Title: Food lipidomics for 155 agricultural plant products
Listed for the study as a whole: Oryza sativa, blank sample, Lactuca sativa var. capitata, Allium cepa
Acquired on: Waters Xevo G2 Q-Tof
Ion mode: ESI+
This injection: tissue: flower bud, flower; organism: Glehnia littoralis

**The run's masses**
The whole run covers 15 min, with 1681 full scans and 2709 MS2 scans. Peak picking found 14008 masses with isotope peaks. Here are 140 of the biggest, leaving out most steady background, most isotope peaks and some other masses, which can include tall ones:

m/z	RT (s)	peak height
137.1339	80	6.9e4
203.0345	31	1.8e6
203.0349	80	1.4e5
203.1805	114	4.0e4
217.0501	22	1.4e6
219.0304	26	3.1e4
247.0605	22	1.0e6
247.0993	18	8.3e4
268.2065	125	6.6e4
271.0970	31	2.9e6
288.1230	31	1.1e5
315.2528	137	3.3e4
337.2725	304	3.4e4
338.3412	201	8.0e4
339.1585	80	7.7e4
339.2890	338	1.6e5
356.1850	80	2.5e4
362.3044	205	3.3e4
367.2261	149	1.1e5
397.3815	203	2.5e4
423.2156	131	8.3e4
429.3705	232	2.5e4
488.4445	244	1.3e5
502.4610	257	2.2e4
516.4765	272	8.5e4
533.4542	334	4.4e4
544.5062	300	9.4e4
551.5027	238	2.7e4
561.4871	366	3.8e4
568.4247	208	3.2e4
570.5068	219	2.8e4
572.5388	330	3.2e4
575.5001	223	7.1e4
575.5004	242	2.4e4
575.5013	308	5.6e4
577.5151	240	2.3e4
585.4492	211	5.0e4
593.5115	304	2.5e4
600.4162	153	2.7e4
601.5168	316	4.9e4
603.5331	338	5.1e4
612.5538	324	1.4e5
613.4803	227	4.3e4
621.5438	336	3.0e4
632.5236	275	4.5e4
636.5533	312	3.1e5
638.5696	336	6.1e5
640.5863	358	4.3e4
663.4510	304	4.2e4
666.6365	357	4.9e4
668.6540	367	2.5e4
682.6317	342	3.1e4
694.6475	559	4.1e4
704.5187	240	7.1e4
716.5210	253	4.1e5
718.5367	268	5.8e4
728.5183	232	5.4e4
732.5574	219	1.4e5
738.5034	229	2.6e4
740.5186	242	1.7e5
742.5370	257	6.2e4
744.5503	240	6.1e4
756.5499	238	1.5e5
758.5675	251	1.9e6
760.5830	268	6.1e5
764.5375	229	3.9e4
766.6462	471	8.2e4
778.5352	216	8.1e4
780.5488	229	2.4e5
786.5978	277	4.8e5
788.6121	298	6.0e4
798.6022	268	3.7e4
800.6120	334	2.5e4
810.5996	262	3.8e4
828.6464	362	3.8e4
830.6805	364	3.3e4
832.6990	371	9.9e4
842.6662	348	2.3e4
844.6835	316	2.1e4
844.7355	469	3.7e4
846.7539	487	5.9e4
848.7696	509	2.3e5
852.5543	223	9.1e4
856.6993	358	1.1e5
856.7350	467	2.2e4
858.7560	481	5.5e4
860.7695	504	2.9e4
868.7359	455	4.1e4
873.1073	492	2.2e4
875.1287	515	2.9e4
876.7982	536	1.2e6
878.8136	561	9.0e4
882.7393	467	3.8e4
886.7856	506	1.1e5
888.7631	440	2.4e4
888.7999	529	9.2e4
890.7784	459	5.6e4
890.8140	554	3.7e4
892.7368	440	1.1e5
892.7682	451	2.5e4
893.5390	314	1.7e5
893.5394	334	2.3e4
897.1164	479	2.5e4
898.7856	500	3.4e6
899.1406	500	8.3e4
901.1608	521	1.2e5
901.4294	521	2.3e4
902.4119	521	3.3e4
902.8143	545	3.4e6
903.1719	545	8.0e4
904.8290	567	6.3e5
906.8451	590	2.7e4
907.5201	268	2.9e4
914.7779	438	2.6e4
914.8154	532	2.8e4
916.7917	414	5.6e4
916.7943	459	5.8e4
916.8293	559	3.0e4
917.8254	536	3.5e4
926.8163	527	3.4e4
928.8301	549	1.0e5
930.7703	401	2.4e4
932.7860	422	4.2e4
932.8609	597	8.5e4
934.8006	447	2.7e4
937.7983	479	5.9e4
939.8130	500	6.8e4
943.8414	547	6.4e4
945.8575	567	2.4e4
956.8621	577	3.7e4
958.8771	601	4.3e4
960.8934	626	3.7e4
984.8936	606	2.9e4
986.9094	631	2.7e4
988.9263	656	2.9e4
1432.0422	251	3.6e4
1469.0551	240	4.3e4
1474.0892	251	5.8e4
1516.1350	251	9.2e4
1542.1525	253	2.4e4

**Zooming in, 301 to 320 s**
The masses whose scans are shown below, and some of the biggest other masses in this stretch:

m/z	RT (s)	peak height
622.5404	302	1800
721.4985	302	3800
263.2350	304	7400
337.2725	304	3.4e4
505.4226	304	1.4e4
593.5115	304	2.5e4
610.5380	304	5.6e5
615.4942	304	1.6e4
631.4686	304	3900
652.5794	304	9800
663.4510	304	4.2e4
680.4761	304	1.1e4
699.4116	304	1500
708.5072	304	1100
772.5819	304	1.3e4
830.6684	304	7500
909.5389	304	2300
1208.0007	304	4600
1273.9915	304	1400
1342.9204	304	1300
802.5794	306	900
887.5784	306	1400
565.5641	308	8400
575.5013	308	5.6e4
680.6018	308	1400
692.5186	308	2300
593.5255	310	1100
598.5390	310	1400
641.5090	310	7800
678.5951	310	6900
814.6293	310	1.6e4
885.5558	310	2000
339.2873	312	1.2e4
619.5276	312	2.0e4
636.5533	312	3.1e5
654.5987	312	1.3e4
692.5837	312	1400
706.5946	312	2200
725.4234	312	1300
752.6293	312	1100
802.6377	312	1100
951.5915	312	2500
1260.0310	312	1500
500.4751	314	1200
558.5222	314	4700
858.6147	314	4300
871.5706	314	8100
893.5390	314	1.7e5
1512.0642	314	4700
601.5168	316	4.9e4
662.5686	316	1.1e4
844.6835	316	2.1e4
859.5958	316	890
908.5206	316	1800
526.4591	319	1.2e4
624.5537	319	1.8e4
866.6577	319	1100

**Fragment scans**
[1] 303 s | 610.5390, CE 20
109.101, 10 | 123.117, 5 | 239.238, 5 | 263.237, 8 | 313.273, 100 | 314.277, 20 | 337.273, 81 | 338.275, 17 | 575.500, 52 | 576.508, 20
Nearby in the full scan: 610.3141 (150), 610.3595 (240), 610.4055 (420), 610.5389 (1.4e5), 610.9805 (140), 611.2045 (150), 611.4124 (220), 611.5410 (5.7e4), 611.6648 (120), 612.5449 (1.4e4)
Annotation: [M+NH4]+ of DG 16:0_18:2, C37H68O5 (rule-based lipid annotation).
Fragment ions: 109.101: C8H13+; 123.117: C9H15+; 239.238: C16H31O+; 263.237: C18H31O+; 313.273: C19H37O3+; 337.273: C21H37O3+

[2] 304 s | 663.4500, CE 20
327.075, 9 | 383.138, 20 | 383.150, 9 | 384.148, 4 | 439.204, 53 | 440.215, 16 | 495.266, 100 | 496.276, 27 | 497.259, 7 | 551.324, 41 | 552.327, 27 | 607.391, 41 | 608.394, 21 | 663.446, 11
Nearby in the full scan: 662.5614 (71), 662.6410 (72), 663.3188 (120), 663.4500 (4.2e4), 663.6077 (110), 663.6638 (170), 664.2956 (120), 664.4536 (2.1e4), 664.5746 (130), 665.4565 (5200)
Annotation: Neutral formula C42H63O4P ([M+H]+); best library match Tris(2,4-di-tert-butylphenyl)phosphate, SMILES CC(C)(C)c1ccc(OP(=O)(Oc2ccc(C(C)(C)C)cc2C(C)(C)C)Oc2ccc(C(C)(C)C)cc2C(C)(C)C)c(C(C)(C)C)c1.
Fragment ions: 439.204: C26H32O4P+; 495.266: C30H40O4P+; 607.391: C38H56O4P+ (loss of C4H8)

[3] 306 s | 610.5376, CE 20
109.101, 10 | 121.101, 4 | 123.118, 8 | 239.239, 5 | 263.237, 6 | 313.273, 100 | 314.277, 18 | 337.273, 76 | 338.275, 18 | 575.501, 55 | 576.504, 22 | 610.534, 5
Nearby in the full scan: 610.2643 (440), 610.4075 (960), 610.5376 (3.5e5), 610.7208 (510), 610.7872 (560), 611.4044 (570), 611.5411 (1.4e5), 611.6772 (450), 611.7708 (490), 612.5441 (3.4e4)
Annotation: Ion formula C37H72NO5+; adduct and structure open. Likely class: Glycerolipids.
Fragment ions: 109.101: C8H13+; 121.101: C9H13+; 123.118: C9H15+; 239.239: C16H31O+; 263.237: C18H31O+; 313.273: C19H37O3+; 337.273: C21H37O3+; 575.501: C37H67O4+ (loss of H2O + NH3)

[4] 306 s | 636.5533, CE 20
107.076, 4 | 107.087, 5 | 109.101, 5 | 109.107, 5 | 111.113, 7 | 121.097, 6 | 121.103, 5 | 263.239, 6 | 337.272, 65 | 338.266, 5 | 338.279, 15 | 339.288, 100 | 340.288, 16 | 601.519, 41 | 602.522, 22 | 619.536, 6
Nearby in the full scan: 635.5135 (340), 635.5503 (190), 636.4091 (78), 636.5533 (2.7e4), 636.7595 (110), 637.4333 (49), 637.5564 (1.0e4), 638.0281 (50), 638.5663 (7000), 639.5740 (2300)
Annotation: Ion formula C39H74NO5+; adduct and structure open. Likely class: Glycerolipids.
Fragment ions: 107.087: C8H11+; 109.101: C8H13+; 263.239: C18H31O+; 337.272: C21H37O3+; 339.288: C21H39O3+; 340.288: C20H38NO3+; 601.519: C39H69O4+ (loss of H2O + NH3); 602.522: C38H68NO4+; 619.536: C39H71O5+ (loss of NH3)

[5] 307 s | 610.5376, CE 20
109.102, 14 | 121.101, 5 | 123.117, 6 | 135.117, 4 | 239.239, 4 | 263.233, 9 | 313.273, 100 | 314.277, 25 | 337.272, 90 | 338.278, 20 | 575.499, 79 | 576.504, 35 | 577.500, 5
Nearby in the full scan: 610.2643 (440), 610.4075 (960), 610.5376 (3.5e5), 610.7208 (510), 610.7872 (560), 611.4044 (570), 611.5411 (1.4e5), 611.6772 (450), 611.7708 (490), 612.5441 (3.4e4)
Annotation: Ion formula C37H72NO5+; adduct and structure open. Likely class: Glycerolipids.
Fragment ions: 109.102: C8H13+; 121.101: C9H13+; 123.117: C9H15+; 135.117: C10H15+; 239.239: C16H31O+; 313.273: C19H37O3+; 337.272: C21H37O3+

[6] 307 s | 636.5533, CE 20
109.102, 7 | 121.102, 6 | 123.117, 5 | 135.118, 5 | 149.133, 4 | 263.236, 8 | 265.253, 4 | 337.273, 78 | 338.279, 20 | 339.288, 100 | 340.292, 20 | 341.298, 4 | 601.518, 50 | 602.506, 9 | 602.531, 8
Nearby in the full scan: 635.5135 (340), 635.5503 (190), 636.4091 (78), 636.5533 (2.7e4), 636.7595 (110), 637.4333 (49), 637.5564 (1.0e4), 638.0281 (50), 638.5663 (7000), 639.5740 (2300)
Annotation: [M+NH4]+ of DG 18:1_18:2, C39H70O5 (rule-based lipid annotation).
Fragment ions: 109.102: C8H13+; 121.102: C9H13+; 123.117: C9H15+; 135.118: C10H15+; 149.133: C11H17+; 263.236: C18H31O+; 265.253: C18H33O+; 337.273: C21H37O3+; 601.518: C39H69O4+ (loss of H2O + NH3)

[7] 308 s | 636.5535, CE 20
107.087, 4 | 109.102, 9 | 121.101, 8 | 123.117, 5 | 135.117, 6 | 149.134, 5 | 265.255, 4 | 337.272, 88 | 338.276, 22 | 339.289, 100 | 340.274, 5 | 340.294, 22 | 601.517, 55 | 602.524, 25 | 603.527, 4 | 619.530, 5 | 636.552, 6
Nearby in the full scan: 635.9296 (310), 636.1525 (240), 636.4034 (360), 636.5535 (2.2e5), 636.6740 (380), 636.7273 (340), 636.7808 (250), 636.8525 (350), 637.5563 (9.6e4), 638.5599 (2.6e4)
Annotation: Level 3: DG 18:1_18:2 | C39H70O5 | [M+NH4]+.
Fragment ions: 107.087: C8H11+; 109.102: C8H13+; 121.101: C9H13+; 123.117: C9H15+; 135.117: C10H15+; 149.134: C11H17+; 265.255: C18H33O+; 337.272: C21H37O3+; 339.289: C21H39O3+; 601.517: C39H69O4+ (loss of H2O + NH3); 619.530: C39H71O5+ (loss of NH3); 636.552: precursor

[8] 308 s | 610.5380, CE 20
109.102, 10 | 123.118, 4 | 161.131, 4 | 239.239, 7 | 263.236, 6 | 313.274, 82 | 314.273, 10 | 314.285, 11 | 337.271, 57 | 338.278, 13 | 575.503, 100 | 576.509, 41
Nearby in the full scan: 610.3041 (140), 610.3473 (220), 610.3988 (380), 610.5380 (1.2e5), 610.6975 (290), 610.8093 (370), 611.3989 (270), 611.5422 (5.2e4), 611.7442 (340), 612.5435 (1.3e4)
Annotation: diacylglycerol; DG 16:0_18:2; C37H68O5; [M+NH4]+.
Fragment ions: 109.102: C8H13+; 123.118: C9H15+; 239.239: C16H31O+; 263.236: C18H31O+; 313.274: C19H37O3+; 314.273: C18H36NO3+; 314.285: C22H36N+; 575.503: C37H67O4+ (loss of H2O + NH3)

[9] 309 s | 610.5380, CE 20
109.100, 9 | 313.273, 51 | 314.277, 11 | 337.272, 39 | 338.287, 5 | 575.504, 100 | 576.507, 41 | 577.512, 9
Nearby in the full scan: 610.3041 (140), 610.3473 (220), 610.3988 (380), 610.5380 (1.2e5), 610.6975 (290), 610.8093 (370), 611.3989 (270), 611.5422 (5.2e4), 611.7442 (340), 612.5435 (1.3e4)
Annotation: Ion formula C37H72NO5+; adduct and structure open. Likely class: Glycerolipids.
Fragment ions: 109.100: C8H13+; 313.273: C19H37O3+; 575.504: C37H67O4+ (loss of H2O + NH3)

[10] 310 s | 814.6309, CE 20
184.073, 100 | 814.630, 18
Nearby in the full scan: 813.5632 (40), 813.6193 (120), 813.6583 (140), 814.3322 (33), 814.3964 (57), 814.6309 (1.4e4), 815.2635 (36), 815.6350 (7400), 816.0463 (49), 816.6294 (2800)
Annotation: Level 3: PC 38:2 | C46H88NO8P | [M+H]+.
Fragment ions: 184.073: C5H15NO4P+; 814.630: precursor

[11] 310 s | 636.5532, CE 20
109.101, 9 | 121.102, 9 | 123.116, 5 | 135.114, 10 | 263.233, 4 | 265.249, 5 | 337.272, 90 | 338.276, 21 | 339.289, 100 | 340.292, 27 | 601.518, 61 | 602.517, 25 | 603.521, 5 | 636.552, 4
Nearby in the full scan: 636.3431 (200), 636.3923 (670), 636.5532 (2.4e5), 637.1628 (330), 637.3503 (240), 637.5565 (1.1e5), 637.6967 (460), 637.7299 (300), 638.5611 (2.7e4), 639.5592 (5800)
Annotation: Ion formula C39H74NO5+; adduct and structure open.
Fragment ions: 109.101: C8H13+; 121.102: C9H13+; 123.116: C9H15+; 339.289: C21H39O3+; 601.518: C39H69O4+ (loss of H2O + NH3); 602.517: C38H68NO4+; 636.552: precursor

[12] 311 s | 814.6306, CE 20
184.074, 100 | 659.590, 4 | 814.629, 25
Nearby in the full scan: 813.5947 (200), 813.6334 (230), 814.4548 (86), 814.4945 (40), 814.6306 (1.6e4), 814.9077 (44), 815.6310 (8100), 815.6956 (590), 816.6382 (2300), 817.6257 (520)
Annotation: Fragments are those of a phosphatidylcholine. Mass fits PC 38:2, C46H88NO8P, as [M+H]+.
Fragment ions: 184.074: C5H15NO4P+; 814.629: precursor

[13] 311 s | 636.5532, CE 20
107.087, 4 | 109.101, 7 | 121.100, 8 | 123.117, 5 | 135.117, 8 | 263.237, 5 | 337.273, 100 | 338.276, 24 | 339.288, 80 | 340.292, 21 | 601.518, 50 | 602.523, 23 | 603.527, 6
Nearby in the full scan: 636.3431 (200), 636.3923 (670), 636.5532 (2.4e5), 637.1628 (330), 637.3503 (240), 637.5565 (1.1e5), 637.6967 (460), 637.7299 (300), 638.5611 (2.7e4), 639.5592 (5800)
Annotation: Fragments are those of a diacylglycerol. Mass fits DG 18:1_18:2, C39H70O5, as [M+NH4]+.
Fragment ions: 107.087: C8H11+; 109.101: C8H13+; 123.117: C9H15+; 135.117: C10H15+; 263.237: C18H31O+; 337.273: C21H37O3+; 339.288: C21H39O3+; 601.518: C39H69O4+ (loss of H2O + NH3)

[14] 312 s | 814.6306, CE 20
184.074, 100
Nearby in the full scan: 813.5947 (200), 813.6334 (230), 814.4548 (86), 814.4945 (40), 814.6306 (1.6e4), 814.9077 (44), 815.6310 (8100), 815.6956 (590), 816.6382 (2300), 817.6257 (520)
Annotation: Level 3: PC 38:2 | C46H88NO8P | [M+H]+. Sum composition; the individual chains are not resolved.
Fragment ions: 184.074: C5H15NO4P+

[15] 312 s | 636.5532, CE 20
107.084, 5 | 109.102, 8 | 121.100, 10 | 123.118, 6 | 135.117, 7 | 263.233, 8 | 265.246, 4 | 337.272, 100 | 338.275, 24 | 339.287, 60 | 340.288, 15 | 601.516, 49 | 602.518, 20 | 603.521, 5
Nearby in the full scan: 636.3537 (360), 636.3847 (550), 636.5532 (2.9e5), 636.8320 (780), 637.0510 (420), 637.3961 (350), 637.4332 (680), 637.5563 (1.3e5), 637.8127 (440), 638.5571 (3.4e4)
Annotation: Level 3: DG 18:1_18:2 | C39H70O5 | [M+NH4]+.
Fragment ions: 109.102: C8H13+; 123.118: C9H15+; 135.117: C10H15+; 337.272: C21H37O3+

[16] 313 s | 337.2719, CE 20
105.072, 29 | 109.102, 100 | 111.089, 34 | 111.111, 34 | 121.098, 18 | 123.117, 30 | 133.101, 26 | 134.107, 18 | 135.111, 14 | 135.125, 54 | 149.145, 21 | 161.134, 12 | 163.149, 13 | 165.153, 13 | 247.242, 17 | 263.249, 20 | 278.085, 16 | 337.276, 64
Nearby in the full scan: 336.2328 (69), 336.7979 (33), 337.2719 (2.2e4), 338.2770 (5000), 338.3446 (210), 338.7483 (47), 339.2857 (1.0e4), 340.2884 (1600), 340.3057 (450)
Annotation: Ion formula probably C21H37O3+. Possibly formed in the source. Much of the strong signal is not assigned to this ion.

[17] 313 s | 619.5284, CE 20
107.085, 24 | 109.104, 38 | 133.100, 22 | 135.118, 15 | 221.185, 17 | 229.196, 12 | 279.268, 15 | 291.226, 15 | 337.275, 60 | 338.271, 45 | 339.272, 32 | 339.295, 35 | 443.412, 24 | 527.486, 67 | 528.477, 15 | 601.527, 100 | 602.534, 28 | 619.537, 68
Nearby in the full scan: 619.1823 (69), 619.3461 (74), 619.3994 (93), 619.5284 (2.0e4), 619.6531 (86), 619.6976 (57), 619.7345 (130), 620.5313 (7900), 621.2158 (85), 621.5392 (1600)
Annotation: Comes out with scan 6, and the two masses fit one molecule, C39H70O5, as [M+NH4]+ there and [M+H]+ here. So this ion is probably C39H71O5+.
Fragment ions: 107.085: C8H11+; 135.118: C10H15+; 229.196: C17H25+; 279.268: C19H35O+; 337.275: C21H37O3+; 339.272: C24H35O+; 443.412: C27H55O4+; 527.486: C36H63O2+ (loss of C3H8O3); 601.527: C39H69O4+ (loss of H2O); 619.537: precursor

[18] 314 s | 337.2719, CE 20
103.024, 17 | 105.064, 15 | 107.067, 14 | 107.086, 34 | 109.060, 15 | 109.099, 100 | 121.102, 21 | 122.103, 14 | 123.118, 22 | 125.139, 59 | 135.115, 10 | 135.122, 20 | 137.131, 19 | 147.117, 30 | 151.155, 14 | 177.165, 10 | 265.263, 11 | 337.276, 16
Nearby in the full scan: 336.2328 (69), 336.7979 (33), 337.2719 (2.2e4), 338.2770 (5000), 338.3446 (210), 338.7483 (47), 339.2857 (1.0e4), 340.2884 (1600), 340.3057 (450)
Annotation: Ion formula probably C21H37O3+. Possibly formed in the source. Much of the strong signal is not assigned to this ion.

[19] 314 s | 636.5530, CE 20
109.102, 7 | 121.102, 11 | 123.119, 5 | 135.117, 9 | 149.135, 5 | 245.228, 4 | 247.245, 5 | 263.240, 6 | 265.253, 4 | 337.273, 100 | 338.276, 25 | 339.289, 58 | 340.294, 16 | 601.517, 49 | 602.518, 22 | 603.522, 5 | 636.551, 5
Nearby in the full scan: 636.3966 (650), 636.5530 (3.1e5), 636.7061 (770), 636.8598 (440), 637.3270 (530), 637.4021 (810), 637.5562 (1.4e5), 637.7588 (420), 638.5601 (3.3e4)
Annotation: Ion formula C39H74NO5+; adduct and structure open.
Fragment ions: 109.102: C8H13+; 121.102: C9H13+; 123.119: C9H15+; 135.117: C10H15+; 245.228: C18H29+; 247.245: C18H31+; 263.240: C18H31O+; 265.253: C18H33O+; 337.273: C21H37O3+; 339.289: C21H39O3+; 601.517: C39H69O4+ (loss of H2O + NH3)

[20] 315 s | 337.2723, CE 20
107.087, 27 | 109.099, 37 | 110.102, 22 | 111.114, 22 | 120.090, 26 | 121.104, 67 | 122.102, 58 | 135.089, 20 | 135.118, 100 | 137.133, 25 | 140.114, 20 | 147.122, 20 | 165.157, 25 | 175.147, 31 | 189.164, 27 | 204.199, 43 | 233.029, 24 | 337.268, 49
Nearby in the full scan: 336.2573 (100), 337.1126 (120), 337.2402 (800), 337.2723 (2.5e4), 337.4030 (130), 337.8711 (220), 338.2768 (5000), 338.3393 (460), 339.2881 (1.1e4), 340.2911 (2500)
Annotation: Ion formula probably C21H37O3+. Possibly formed in the source. Much of the strong signal is not assigned to this ion.

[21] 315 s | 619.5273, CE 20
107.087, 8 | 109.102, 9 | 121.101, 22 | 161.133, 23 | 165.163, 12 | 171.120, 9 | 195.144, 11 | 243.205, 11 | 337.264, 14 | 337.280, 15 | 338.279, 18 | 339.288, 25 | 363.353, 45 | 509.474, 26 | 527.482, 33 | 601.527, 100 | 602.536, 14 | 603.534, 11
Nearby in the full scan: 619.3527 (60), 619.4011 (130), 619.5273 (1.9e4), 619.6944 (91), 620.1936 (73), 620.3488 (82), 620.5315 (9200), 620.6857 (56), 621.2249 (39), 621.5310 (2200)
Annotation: Elutes with scan 6, and the two masses fit one molecule, C39H70O5, as [M+NH4]+ there and [M+H]+ here. So this ion is probably C39H71O5+.
Fragment ions: 107.087: C8H11+; 109.102: C8H13+; 121.101: C9H13+; 161.133: C12H17+; 339.288: C21H39O3+; 509.474: C36H61O+; 527.482: C36H63O2+ (loss of C3H8O3); 601.527: C39H69O4+ (loss of H2O)

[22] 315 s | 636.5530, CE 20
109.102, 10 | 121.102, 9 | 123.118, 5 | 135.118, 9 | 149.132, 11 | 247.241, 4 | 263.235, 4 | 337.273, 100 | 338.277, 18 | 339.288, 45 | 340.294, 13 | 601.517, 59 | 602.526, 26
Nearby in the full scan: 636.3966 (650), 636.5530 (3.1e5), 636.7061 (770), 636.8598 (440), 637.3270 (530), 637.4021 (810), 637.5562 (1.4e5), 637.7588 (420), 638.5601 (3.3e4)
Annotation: Lipid: DG 18:1_18:2 (C39H70O5, [M+NH4]+). Chain lengths come from the fragments; sn-positions and double-bond positions are open.
Fragment ions: 109.102: C8H13+; 121.102: C9H13+; 123.118: C9H15+; 135.118: C10H15+; 149.132: C11H17+; 337.273: C21H37O3+; 339.288: C21H39O3+; 601.517: C39H69O4+ (loss of H2O + NH3)

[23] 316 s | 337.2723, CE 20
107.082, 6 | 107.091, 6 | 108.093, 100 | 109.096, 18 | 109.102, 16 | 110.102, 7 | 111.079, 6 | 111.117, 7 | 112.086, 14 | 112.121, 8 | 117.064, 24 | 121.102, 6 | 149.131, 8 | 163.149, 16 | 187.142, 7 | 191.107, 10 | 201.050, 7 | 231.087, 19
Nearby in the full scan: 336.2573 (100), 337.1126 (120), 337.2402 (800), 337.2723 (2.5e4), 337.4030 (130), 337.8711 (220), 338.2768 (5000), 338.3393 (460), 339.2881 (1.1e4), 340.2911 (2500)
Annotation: Ion formula probably C21H37O3+. A better scan would help confirm this.
Fragment ions: 109.102: C8H13+; 111.117: C8H15+; 121.102: C9H13+; 163.149: C12H19+

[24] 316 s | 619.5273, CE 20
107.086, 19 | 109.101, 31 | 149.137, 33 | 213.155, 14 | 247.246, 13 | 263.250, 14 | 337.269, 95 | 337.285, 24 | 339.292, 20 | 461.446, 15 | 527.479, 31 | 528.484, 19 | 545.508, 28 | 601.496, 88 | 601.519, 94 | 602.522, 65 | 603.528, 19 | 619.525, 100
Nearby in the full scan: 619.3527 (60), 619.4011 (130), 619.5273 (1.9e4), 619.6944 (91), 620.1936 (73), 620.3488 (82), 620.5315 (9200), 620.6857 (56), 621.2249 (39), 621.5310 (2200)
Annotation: Appears at about the same time as scan 6, and together they fit one molecule, C39H70O5, as [M+NH4]+ there and [M+H]+ here. From this scan alone: Losses from the precursor: H2O to 601.519. Ranked ion formulas (unconfirmed): C34H71N2O7+, score 0.39. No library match.

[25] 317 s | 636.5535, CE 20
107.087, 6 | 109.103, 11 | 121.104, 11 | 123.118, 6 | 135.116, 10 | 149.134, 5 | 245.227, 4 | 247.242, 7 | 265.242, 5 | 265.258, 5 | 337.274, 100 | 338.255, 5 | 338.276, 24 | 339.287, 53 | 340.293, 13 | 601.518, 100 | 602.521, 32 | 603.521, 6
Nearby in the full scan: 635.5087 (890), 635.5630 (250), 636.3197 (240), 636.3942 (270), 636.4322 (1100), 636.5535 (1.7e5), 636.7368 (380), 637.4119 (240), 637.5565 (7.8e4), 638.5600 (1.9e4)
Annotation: C39H74NO5+; most likely C39H70O5 as [M+NH4]+. No structure assigned.
Fragment ions: 107.087: C8H11+; 109.103: C8H13+; 123.118: C9H15+; 135.116: C10H15+; 149.134: C11H17+; 245.227: C18H29+; 247.242: C18H31+; 337.274: C21H37O3+; 601.518: C39H69O4+ (loss of H2O + NH3)

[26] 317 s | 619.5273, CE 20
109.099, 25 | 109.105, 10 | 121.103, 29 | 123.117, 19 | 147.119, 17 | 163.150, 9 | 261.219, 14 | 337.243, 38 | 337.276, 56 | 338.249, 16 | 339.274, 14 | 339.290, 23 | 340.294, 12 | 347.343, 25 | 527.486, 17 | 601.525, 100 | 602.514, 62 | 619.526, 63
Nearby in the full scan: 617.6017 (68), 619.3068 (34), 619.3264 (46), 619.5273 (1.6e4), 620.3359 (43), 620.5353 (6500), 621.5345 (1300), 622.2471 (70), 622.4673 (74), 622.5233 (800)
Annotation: Appears at about the same time as scan 6, and together they fit one molecule, C39H70O5, as [M+NH4]+ there and [M+H]+ here. Going by this scan only: Losses from the precursor: H2O to 601.525. Small ions: 163.150 C12H19+, 121.103 C9H13+. Formula: undetermined. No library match.

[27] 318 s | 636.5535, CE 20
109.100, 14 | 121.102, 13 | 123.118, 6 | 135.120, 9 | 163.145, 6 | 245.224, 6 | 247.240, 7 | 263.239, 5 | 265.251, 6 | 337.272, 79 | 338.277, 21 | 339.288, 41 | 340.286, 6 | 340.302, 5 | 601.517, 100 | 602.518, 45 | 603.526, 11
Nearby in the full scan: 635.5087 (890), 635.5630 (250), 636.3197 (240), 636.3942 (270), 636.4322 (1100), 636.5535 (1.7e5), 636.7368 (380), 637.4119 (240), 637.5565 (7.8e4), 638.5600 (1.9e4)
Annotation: Ion formula C39H74NO5+; adduct and structure open. Likely class: Glycerolipids.
Fragment ions: 109.100: C8H13+; 121.102: C9H13+; 123.118: C9H15+; 263.239: C18H31O+; 340.286: C20H38NO3+; 340.302: C24H38N+; 601.517: C39H69O4+ (loss of H2O + NH3)

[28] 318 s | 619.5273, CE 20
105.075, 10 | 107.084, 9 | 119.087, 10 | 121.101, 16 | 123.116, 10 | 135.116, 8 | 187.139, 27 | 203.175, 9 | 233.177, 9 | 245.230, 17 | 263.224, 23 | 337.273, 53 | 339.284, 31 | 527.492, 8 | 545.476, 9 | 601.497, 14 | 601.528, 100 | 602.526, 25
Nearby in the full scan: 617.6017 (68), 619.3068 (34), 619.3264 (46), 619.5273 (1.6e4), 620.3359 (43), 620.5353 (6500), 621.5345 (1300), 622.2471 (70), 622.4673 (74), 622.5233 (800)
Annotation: Elutes with scan 6, and the two masses fit one molecule, C39H70O5, as [M+NH4]+ there and [M+H]+ here. That would make the ion C39H71O5+.

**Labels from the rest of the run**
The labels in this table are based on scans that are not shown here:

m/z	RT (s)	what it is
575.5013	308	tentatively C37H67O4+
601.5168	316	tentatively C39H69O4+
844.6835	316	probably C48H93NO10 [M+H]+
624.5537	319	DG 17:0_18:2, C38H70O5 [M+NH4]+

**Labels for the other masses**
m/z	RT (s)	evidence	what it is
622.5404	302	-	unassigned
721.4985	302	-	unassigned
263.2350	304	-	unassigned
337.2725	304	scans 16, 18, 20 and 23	tentatively C21H37O3+ (the spectrum may be mixed)
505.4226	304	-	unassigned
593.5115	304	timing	probably [M+H]+ of the molecule that gives 610.5380 (DG 16:0_18:2)
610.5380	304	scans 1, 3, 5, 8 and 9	DG 16:0_18:2, C37H68O5 [M+NH4]+
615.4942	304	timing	probably [M+Na]+ of the molecule that gives 610.5380 (DG 16:0_18:2)
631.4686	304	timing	probably [M+K]+ of the molecule that gives 610.5380 (DG 16:0_18:2)
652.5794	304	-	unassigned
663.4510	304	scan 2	putatively Tris(2,4-di-tert-butylphenyl)phosphate, C42H63O4P [M+H]+, usually a lab contaminant
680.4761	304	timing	probably [M+NH4]+ of the molecule that gives 663.4510 (putatively Tris(2,4-di-tert-butylphenyl)phosphate), usually a lab contaminant
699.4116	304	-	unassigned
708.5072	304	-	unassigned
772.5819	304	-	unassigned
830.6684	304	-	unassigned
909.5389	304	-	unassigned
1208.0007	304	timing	probably [2M+Na]+ of the molecule that gives 610.5380 (DG 16:0_18:2)
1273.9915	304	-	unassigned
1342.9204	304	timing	probably [2M+NH4]+ of the molecule that gives 663.4510 (putatively Tris(2,4-di-tert-butylphenyl)phosphate), usually a lab contaminant
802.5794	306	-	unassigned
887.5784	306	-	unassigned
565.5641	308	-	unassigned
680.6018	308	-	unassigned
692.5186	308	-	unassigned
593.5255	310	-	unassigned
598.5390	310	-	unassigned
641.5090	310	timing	probably [M+Na]+ of the molecule that gives 636.5533 (DG 18:1_18:2)
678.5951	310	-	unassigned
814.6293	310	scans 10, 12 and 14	PC 38:2, C46H88NO8P [M+H]+
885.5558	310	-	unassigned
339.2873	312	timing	probably an in-source fragment of the molecule that gives 636.5533 (DG 18:1_18:2)
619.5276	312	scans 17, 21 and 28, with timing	probably [M+H]+ of the molecule that gives 636.5533 (DG 18:1_18:2)
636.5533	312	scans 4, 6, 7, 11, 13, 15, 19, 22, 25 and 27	DG 18:1_18:2, C39H70O5 [M+NH4]+
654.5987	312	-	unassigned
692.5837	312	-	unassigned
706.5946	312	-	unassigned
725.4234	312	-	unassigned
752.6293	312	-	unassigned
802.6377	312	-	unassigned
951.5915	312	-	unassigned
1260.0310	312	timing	probably [2M+Na]+ of the molecule that gives 636.5533 (DG 18:1_18:2)
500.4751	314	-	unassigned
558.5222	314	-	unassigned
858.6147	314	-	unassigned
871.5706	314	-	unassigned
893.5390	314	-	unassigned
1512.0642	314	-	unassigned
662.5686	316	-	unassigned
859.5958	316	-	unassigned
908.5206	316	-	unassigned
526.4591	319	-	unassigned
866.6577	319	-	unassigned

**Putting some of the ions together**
- At 304 s, 5 masses probably come from one molecule, DG 16:0_18:2 (C37H68O5): 610.5380 [M+NH4]+, 593.5115 [M+H]+, 615.4942 [M+Na]+, 631.4686 [M+K]+ and 1208.0007 [2M+Na]+.
- At 304 s, 3 masses probably come from one molecule, putatively Tris(2,4-di-tert-butylphenyl)phosphate (C42H63O4P), usually a lab contaminant: 663.4510 [M+H]+, 680.4761 [M+NH4]+ and 1342.9204 [2M+NH4]+.
- At 312 s, 5 masses probably come from one molecule, DG 18:1_18:2 (C39H70O5): 636.5533 [M+NH4]+, 619.5276 [M+H]+, 641.5090 [M+Na]+, 1260.0310 [2M+Na]+ and 339.2873 fragment.